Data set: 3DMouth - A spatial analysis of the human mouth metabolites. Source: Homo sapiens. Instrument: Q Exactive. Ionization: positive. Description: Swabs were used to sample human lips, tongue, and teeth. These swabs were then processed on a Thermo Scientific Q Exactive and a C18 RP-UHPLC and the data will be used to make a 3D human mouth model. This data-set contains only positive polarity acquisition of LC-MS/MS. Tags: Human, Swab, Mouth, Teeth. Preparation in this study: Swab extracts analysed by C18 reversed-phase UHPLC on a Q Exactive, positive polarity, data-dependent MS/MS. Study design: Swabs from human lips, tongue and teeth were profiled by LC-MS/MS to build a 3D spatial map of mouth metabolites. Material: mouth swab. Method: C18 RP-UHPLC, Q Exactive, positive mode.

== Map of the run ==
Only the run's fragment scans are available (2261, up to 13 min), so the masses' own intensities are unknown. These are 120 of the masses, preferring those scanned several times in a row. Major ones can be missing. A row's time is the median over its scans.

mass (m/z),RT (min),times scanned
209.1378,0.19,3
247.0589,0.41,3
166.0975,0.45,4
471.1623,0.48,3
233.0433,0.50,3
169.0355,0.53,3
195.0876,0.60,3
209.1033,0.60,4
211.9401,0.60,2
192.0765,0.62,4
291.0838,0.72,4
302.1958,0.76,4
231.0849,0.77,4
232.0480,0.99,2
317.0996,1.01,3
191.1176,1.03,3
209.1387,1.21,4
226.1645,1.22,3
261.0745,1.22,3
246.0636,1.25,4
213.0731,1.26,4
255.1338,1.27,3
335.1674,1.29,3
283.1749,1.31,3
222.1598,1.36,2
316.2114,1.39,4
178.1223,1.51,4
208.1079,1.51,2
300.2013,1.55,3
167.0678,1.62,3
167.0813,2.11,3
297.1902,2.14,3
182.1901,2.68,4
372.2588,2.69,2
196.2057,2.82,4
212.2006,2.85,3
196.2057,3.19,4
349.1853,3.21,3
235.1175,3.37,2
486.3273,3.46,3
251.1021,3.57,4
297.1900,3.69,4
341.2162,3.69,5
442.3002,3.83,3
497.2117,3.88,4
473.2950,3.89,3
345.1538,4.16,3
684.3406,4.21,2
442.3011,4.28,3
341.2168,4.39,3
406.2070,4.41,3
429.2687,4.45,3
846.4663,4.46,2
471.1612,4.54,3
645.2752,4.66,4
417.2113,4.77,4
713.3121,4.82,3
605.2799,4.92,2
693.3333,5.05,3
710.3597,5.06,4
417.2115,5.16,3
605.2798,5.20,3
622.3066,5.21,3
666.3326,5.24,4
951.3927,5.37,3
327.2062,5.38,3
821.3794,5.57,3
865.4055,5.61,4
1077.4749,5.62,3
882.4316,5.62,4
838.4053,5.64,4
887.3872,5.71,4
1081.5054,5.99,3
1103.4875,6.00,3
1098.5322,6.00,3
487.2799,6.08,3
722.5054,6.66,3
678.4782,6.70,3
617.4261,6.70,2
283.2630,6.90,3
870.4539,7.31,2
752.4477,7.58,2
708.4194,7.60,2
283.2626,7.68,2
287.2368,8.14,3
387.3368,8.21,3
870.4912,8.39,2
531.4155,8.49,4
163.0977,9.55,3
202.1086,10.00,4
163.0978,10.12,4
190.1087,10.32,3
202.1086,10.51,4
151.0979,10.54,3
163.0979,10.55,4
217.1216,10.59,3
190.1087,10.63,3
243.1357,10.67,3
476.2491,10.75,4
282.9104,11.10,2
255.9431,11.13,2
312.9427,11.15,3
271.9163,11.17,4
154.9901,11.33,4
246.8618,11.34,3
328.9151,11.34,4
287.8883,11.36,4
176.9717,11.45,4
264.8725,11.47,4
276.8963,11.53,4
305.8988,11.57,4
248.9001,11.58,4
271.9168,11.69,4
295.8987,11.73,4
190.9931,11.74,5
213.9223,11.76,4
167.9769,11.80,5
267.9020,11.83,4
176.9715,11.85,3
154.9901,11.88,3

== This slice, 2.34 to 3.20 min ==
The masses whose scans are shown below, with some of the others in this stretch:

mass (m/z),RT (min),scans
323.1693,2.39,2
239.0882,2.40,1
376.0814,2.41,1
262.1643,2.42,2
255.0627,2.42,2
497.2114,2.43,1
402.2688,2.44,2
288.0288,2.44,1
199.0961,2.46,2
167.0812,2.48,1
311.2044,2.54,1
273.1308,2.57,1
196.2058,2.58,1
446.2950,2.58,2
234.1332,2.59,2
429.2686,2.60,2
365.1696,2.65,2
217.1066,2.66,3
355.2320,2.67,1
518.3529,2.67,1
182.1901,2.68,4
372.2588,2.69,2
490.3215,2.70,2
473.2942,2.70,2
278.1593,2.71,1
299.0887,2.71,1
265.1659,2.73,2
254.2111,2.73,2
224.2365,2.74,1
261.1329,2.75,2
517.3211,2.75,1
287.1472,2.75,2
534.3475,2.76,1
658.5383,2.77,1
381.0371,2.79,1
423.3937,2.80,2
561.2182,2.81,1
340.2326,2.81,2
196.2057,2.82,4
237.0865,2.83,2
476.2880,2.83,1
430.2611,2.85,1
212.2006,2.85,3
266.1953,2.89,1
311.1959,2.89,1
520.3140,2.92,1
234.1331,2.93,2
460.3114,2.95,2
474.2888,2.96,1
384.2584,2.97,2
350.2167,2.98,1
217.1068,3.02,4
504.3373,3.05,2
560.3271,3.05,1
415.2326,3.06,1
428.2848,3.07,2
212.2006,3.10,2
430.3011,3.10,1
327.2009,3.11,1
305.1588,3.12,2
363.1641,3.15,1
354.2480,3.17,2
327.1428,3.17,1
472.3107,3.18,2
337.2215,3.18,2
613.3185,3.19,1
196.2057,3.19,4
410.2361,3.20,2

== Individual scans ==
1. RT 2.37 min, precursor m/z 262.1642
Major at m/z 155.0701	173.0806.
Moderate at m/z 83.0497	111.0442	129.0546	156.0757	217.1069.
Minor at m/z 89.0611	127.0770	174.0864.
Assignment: Ion formula probably C12H24NO5+. This scan alone may not settle the call.

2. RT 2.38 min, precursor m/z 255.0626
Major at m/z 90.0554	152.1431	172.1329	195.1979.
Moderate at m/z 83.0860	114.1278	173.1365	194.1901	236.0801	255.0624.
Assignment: Ion formula C10H16KO5+; adduct and structure open. This ion alone may not settle the call. Some main peaks are unassigned, so the spectrum may be mixed.

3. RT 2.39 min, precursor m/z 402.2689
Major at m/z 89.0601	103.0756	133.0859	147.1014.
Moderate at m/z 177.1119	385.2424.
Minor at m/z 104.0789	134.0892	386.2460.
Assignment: [M+NH4]+ of C17H36O9, probably COCCOCCOCCOCCOCCOCCOCCOCCO. (p = 0.77). Class: Organooxygen compounds.
Ranked candidates for C17H36O9 [M+NH4]+:
  COCCOCCOCCOCCOCCOCCOCCOCCO, p=77%
  not listed, p=23%
Peak formulas, by exact mass:
  385.2424 C17H37O9+ loss of NH3
  177.1119 C8H17O4+
  147.1014 C7H15O3+
  103.0756 C5H11O2+
  89.0601 C4H9O2+

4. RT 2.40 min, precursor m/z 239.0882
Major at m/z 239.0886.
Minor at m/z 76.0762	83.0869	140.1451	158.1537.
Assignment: Ion formula C10H16NaO5+; adduct and structure open. This ion alone may not settle the call.

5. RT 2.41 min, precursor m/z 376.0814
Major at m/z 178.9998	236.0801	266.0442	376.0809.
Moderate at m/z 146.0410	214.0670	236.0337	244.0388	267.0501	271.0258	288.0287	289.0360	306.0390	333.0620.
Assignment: Precursor loses C5H8O4 to 244.0388. Formula candidates: C13H18N3O8S+ 0.09. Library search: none.

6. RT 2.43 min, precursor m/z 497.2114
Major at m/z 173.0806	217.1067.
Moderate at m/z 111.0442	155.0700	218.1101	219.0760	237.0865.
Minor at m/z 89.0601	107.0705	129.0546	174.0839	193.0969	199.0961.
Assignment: Likely magnesium adduct ion: MgC17H37N4O9S+. (p = 0.82)

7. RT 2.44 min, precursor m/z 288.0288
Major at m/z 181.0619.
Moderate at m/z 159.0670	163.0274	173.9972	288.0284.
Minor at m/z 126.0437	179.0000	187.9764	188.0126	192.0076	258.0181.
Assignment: Formula candidates: C9H10N3O6S+ 0.21. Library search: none.

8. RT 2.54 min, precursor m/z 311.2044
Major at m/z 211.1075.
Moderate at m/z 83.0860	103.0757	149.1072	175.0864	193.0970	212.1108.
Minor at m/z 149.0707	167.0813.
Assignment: By mass alone: 103.0757 C5H11O2+, 83.0860 C6H11+. Formula: undetermined. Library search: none.

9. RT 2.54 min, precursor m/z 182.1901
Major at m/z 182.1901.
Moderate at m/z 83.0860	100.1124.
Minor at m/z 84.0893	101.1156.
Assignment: Ion formula C12H24N+; adduct and structure open. (p = 1.00). Class: Organonitrogen compounds.
Peak formulas, by exact mass:
  182.1901 C12H24N+ (precursor)
  100.1124 C6H14N+ loss of C6H10
  83.0860 C6H11+ loss of C6H13N

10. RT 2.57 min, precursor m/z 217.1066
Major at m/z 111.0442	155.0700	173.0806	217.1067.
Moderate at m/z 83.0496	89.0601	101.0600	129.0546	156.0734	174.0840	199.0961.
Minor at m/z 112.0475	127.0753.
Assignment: Ion formula C10H17O5+; adduct and structure open. (p = 0.99).
Peak formulas, by exact mass:
  217.1067 C10H17O5+ (precursor)
  199.0961 C10H15O4+ loss of H2O
  173.0806 C8H13O4+ loss of C2H4O
  129.0546 C6H9O3+ loss of C4H8O2
  127.0753 C7H11O2+ loss of C3H6O3
  111.0442 C6H7O2+
  101.0600 C5H9O2+
  89.0601 C4H9O2+
  83.0496 C5H7O+

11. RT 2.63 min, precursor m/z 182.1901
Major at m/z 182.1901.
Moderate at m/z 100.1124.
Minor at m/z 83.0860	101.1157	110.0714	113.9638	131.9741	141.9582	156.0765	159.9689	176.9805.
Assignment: Ion formula C12H24N+; adduct and structure open. (p = 1.00). Class: Organonitrogen compounds.
Peak formulas, by exact mass:
  182.1901 C12H24N+ (precursor)
  100.1124 C6H14N+ loss of C6H10
  83.0860 C6H11+ loss of C6H13N

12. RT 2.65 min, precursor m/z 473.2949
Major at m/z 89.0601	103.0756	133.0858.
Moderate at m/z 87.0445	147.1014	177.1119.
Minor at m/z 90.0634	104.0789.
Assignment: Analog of undecaethylene glycol (OCCOCCOCCOCCOCCOCCOCCOCCOCCOCCOCCO); mass difference -30.0106, -CH2O. (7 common, 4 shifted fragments) Likely C21H44O11, observed as [M+H]+. The link is tentative.
Peak formulas, by exact mass:
  177.1119 C8H17O4+
  147.1014 C7H15O3+
  103.0756 C5H11O2+
  89.0601 C4H9O2+
  87.0445 C4H7O2+

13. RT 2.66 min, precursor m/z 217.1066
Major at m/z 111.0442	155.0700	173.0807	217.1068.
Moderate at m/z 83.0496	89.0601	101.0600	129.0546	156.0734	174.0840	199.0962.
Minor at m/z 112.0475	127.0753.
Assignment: Ion formula C10H17O5+; adduct and structure open. May be an in-source fragment. (p = 0.99).
Peak formulas, by exact mass:
  217.1068 C10H17O5+ (precursor)
  199.0962 C10H15O4+ loss of H2O
  173.0807 C8H13O4+ loss of C2H4O
  129.0546 C6H9O3+ loss of C4H8O2
  127.0753 C7H11O2+ loss of C3H6O3
  111.0442 C6H7O2+
  101.0600 C5H9O2+
  89.0601 C4H9O2+
  83.0496 C5H7O+

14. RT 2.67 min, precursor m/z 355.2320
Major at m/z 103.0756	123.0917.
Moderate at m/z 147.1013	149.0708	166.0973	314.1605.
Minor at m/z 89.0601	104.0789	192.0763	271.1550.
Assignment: [M+H]+ of C16H34O8; best candidate, uncertain: COCCOCCOCCOCCOCCOCCOCCOC. (p = 0.67).
Ranked candidates for C16H34O8 [M+H]+:
  COCCOCCOCCOCCOCCOCCOCCOC, p=67%
  not listed, p=33%
Peak formulas, by exact mass:
  271.1550 C14H23O5+
  147.1013 C7H15O3+
  103.0756 C5H11O2+
  89.0601 C4H9O2+

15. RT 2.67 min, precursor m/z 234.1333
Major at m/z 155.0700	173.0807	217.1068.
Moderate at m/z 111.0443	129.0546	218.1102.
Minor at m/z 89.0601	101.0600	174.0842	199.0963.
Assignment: Ion formula C10H20NO5+; adduct and structure open. (p = 1.00).
Peak formulas, by exact mass:
  217.1068 C10H17O5+ loss of NH3
  199.0963 C10H15O4+ loss of H2O + NH3
  173.0807 C8H13O4+ loss of C2H7NO
  129.0546 C6H9O3+
  111.0443 C6H7O2+
  101.0600 C5H9O2+
  89.0601 C4H9O2+

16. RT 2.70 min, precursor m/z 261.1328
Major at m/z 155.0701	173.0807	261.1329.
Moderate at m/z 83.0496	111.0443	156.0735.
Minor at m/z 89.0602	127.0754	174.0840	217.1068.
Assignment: Ion formula C12H21O6+; adduct and structure open. May be an in-source fragment. (p = 0.92).
Peak formulas, by exact mass:
  261.1329 C12H21O6+ (precursor)
  217.1068 C10H17O5+ loss of C2H4O
  173.0807 C8H13O4+ loss of C4H8O2
  127.0754 C7H11O2+
  111.0443 C6H7O2+
  89.0602 C4H9O2+
  83.0496 C5H7O+

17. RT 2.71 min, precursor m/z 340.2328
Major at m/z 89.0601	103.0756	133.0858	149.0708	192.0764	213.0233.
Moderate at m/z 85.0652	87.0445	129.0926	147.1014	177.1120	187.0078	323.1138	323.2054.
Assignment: Likely formula C15H30O7 ([M+NH4]+, ion C15H34NO7+). (p = 0.97).
Peak formulas, by exact mass:
  323.2054 C15H31O7+ loss of NH3
  177.1120 C8H17O4+
  147.1014 C7H15O3+
  103.0756 C5H11O2+
  89.0601 C4H9O2+
  87.0445 C4H7O2+
  85.0652 C5H9O+

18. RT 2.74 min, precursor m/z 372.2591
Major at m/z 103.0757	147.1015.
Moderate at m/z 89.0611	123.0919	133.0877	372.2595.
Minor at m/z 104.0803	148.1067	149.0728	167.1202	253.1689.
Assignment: Comes out with scan 14, and the two masses fit one molecule, C16H34O8, as [M+H]+ there and [M+NH4]+ here. So this ion is probably C16H38NO8+.
Peak formulas, by exact mass:
  372.2595 C16H38NO8+ (precursor)
  147.1015 C7H15O3+
  103.0757 C5H11O2+

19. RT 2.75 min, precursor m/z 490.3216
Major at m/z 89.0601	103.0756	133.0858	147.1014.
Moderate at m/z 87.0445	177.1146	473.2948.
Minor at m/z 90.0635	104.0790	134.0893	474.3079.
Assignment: Elutes with scan 12, and together they fit one molecule, C21H44O11, as [M+H]+ there and [M+NH4]+ here. So this ion is probably C21H48NO11+.
Peak formulas, by exact mass:
  473.2948 C21H45O11+ loss of NH3
  177.1146 C11H15NO+•
  147.1014 C7H15O3+
  103.0756 C5H11O2+
  89.0601 C4H9O2+
  87.0445 C4H7O2+

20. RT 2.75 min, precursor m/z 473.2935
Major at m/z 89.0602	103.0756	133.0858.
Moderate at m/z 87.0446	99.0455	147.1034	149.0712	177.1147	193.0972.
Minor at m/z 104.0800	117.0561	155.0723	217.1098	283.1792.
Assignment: Ion formula probably C21H45O11+. This ion alone may not settle the call. (p = 0.62).
Peak formulas, by exact mass:
  103.0756 C5H11O2+
  89.0602 C4H9O2+
  87.0446 C4H7O2+

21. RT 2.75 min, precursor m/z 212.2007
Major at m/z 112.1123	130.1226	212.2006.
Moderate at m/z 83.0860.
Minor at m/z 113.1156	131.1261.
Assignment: Ion formula C13H26NO+; adduct and structure open. (p = 1.00).
Peak formulas, by exact mass:
  212.2006 C13H26NO+ (precursor)
  130.1226 C7H16NO+ loss of C6H10
  112.1123 C7H14N+
  83.0860 C6H11+

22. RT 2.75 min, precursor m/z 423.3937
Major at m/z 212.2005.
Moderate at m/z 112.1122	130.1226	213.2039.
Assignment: Ion formula C26H51N2O2+; adduct and structure open. (p = 0.99).
Peak formulas, by exact mass:
  212.2005 C13H26NO+
  130.1226 C7H16NO+
  112.1122 C7H14N+

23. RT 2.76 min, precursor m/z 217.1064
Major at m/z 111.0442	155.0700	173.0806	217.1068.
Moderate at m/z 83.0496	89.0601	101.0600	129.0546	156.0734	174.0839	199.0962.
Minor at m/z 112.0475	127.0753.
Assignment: Ion formula C10H17O5+; adduct and structure open. May be an in-source fragment. (p = 0.99).
Peak formulas, by exact mass:
  217.1068 C10H17O5+ (precursor)
  199.0962 C10H15O4+ loss of H2O
  173.0806 C8H13O4+ loss of C2H4O
  129.0546 C6H9O3+ loss of C4H8O2
  127.0753 C7H11O2+ loss of C3H6O3
  111.0442 C6H7O2+
  101.0600 C5H9O2+
  89.0601 C4H9O2+
  83.0496 C5H7O+

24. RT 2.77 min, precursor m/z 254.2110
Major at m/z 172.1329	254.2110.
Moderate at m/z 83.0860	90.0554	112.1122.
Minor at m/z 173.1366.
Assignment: Ion formula C15H28NO2+; adduct and structure open. (p = 0.94).
Peak formulas, by exact mass:
  254.2110 C15H28NO2+ (precursor)
  172.1329 C9H18NO2+ loss of C6H10
  112.1122 C7H14N+
  90.0554 C3H8NO2+
  83.0860 C6H11+

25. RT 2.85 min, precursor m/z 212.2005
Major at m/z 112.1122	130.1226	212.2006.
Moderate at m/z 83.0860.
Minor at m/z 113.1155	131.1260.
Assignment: Ion formula C13H26NO+; adduct and structure open. (p = 1.00).
Peak formulas, by exact mass:
  212.2006 C13H26NO+ (precursor)
  130.1226 C7H16NO+ loss of C6H10
  112.1122 C7H14N+
  83.0860 C6H11+

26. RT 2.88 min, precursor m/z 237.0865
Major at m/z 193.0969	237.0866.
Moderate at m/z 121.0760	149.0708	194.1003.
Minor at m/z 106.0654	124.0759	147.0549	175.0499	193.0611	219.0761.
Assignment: Ion formula C11H13N2O4+; adduct and structure open. (p = 1.00).
Peak formulas, by exact mass:
  237.0866 C11H13N2O4+ (precursor)
  219.0761 C11H11N2O3+ loss of H2O
  193.0969 C10H13N2O2+ loss of CO2
  193.0611 C9H9N2O3+ loss of C2H4O
  175.0499 C9H7N2O2+ loss of C2H6O2
  149.0708 C8H9N2O+ loss of C3H4O3
  147.0549 C8H7N2O+ loss of C3H6O3
  124.0759 C7H10NO+
  121.0760 C7H9N2+
  106.0654 C7H8N+

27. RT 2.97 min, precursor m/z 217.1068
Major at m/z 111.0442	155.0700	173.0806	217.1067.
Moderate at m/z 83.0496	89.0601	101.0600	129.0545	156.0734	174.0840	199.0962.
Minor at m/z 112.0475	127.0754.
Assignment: Ion formula C10H17O5+; adduct and structure open. (p = 0.99).
Peak formulas, by exact mass:
  217.1067 C10H17O5+ (precursor)
  199.0962 C10H15O4+ loss of H2O
  173.0806 C8H13O4+ loss of C2H4O
  129.0545 C6H9O3+ loss of C4H8O2
  127.0754 C7H11O2+ loss of C3H6O3
  111.0442 C6H7O2+
  101.0600 C5H9O2+
  89.0601 C4H9O2+
  83.0496 C5H7O+

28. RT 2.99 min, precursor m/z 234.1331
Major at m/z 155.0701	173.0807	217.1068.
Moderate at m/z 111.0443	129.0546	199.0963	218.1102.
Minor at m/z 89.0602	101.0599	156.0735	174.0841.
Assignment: Ion formula C10H20NO5+; adduct and structure open. (p = 1.00).
Peak formulas, by exact mass:
  217.1068 C10H17O5+ loss of NH3
  199.0963 C10H15O4+ loss of H2O + NH3
  173.0807 C8H13O4+ loss of C2H7NO
  129.0546 C6H9O3+
  111.0443 C6H7O2+
  101.0599 C5H9O2+
  89.0602 C4H9O2+

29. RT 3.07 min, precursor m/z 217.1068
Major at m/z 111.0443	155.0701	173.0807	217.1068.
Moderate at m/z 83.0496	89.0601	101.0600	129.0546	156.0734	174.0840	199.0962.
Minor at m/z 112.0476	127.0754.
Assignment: Ion formula C10H17O5+; adduct and structure open. (p = 0.99).
Peak formulas, by exact mass:
  217.1068 C10H17O5+ (precursor)
  199.0962 C10H15O4+ loss of H2O
  173.0807 C8H13O4+ loss of C2H4O
  129.0546 C6H9O3+ loss of C4H8O2
  127.0754 C7H11O2+ loss of C3H6O3
  111.0443 C6H7O2+
  101.0600 C5H9O2+
  89.0601 C4H9O2+
  83.0496 C5H7O+

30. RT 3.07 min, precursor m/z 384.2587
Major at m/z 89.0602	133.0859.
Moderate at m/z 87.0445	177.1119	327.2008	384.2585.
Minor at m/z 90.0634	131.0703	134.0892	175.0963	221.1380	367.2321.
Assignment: Likely formula C17H34O8 ([M+NH4]+, ion C17H38NO8+). (p = 0.92). Class: Organooxygen compounds.
Ranked candidates for C17H34O8 [M+NH4]+:
  C=C(C)OCCOCCOCCOCCOCCOCCOCCO, p=20%
  CC1(C)OCCOCCOCCOCCOCCOCCOCCO1 (in silico), p=15%
  not listed, p=65%
Peak formulas, by exact mass:
  384.2585 C17H38NO8+ (precursor)
  367.2321 C17H35O8+ loss of NH3
  327.2008 C14H31O8+ loss of C3H7N
  221.1380 C10H21O5+
  177.1119 C8H17O4+
  175.0963 C8H15O4+
  131.0703 C6H11O3+
  89.0602 C4H9O2+
  87.0445 C4H7O2+

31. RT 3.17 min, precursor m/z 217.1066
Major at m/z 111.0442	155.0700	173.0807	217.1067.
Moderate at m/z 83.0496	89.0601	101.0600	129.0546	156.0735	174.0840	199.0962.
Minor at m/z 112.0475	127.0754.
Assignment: Ion formula C10H17O5+; adduct and structure open. May be an in-source fragment. (p = 0.99).
Peak formulas, by exact mass:
  217.1067 C10H17O5+ (precursor)
  199.0962 C10H15O4+ loss of H2O
  173.0807 C8H13O4+ loss of C2H4O
  129.0546 C6H9O3+ loss of C4H8O2
  127.0754 C7H11O2+ loss of C3H6O3
  111.0442 C6H7O2+
  101.0600 C5H9O2+
  89.0601 C4H9O2+
  83.0496 C5H7O+

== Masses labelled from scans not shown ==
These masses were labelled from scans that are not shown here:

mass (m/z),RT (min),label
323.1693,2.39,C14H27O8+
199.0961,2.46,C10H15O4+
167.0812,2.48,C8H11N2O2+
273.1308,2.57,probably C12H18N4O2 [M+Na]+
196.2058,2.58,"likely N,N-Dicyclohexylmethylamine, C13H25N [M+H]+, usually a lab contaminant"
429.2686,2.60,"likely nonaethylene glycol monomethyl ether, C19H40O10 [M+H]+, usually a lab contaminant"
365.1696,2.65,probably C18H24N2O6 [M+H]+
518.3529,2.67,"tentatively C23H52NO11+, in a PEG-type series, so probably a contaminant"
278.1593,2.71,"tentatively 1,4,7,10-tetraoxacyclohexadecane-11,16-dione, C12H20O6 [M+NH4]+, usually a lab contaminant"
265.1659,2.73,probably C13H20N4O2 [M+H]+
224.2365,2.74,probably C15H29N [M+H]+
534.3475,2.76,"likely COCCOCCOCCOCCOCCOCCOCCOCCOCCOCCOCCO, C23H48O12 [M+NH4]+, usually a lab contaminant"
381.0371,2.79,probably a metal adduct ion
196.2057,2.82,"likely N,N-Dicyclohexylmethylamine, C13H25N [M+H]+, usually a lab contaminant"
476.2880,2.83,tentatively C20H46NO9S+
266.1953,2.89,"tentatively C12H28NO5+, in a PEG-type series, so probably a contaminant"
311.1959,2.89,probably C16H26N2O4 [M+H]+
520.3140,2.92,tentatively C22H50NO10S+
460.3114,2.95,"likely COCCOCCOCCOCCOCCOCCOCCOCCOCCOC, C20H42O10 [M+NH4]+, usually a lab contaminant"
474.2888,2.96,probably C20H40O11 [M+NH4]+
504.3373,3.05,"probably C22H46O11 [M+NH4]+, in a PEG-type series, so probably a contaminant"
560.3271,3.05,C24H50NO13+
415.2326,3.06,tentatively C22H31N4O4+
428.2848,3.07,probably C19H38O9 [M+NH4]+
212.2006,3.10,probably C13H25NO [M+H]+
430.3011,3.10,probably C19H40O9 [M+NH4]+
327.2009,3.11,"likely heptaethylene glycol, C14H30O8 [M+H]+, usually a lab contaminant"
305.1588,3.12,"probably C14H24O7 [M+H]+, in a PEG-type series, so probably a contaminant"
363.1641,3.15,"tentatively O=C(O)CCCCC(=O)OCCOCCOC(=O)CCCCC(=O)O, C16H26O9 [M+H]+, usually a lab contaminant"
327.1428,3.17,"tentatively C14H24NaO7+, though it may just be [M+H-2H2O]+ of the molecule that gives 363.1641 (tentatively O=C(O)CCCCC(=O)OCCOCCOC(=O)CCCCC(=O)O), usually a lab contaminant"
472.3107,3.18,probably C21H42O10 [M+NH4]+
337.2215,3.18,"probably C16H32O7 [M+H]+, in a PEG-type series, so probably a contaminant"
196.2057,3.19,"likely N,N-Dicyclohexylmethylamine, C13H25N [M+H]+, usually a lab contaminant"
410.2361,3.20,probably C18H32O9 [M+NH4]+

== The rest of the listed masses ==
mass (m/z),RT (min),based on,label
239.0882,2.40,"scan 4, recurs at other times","probably C10H16NaO5+ (perhaps background, or a peak's tail)"
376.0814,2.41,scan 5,unknown
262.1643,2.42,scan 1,tentatively C12H24NO5+
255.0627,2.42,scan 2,probably C10H16KO5+ (the spectrum may be mixed)
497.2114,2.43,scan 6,probably a magnesium adduct ion
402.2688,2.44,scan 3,"likely COCCOCCOCCOCCOCCOCCOCCOCCO, C17H36O9 [M+NH4]+, usually a lab contaminant"
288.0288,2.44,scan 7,unknown
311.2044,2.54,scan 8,unknown
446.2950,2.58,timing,"probably [M+NH4]+ of the molecule that gives 429.2686 (likely nonaethylene glycol monomethyl ether), usually a lab contaminant"
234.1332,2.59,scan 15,C10H20NO5+
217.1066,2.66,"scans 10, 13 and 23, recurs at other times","C10H17O5+ (perhaps background, or a peak's tail)"
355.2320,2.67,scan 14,"tentatively COCCOCCOCCOCCOCCOCCOCCOC, C16H34O8 [M+H]+, usually a lab contaminant"
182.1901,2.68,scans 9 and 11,C12H24N+
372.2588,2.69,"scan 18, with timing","probably [M+NH4]+ of the molecule that gives 355.2320 (tentatively COCCOCCOCCOCCOCCOCCOCCOC), usually a lab contaminant"
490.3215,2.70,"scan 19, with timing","probably [M+NH4]+ of the molecule that gives 473.2942 (C21H44O11), in a PEG-type series, so probably a contaminant"
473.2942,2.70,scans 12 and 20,"probably C21H44O11 [M+H]+, in a PEG-type series, so probably a contaminant"
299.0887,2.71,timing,"probably [M+K]+ of the molecule that gives 278.1593 (tentatively 1,4,7,10-tetraoxacyclohexadecane-11,16-dione), usually a lab contaminant"
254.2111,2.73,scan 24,C15H28NO2+
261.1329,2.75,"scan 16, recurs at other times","probably C12H21O6+ (perhaps background, or a peak's tail)"
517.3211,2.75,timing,"probably [M+H]+ of the molecule that gives 534.3475 (likely COCCOCCOCCOCCOCCOCCOCCOCCOCCOCCOCCO), usually a lab contaminant"
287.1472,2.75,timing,probably [M+Na]+ of the molecule that gives 265.1659 (C13H20N4O2)
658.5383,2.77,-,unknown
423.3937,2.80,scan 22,C26H51N2O2+
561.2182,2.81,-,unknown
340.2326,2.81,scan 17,probably C15H30O7 [M+NH4]+
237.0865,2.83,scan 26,C11H13N2O4+
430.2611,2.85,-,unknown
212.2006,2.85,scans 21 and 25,C13H26NO+
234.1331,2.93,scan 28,C10H20NO5+
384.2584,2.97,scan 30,probably C17H34O8 [M+NH4]+
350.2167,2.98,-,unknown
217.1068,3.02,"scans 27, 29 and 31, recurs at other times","C10H17O5+ (perhaps background, or a peak's tail)"
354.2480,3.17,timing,"probably [M+NH4]+ of the molecule that gives 337.2215 (C16H32O7), in a PEG-type series, so probably a contaminant"
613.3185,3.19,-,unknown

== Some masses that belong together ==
- At 2.60 min, 2 masses probably come from one molecule, likely nonaethylene glycol monomethyl ether (C19H40O10), usually a lab contaminant: 429.2686 [M+H]+ and 446.2950 [M+NH4]+.
- At 2.67 min, 2 masses probably come from one molecule, tentatively COCCOCCOCCOCCOCCOCCOCCOC (C16H34O8), usually a lab contaminant: 355.2320 [M+H]+ and 372.2588 [M+NH4]+.
- At 2.70 min, 2 masses probably come from one molecule, C21H44O11, in a PEG-type series, so probably a contaminant: 473.2942 [M+H]+ and 490.3215 [M+NH4]+.
- At 2.71 min, 2 masses probably come from one molecule, tentatively 1,4,7,10-tetraoxacyclohexadecane-11,16-dione (C12H20O6), usually a lab contaminant: 278.1593 [M+NH4]+ and 299.0887 [M+K]+.
- At 2.73 min, 2 masses probably come from one molecule, C13H20N4O2: 265.1659 [M+H]+ and 287.1472 [M+Na]+.
- At 2.76 min, 2 masses probably come from one molecule, likely COCCOCCOCCOCCOCCOCCOCCOCCOCCOCCOCCO (C23H48O12), usually a lab contaminant: 534.3475 [M+NH4]+ and 517.3211 [M+H]+.
- At 3.18 min, 2 masses probably come from one molecule, C16H32O7, in a PEG-type series, so probably a contaminant: 337.2215 [M+H]+ and 354.2480 [M+NH4]+.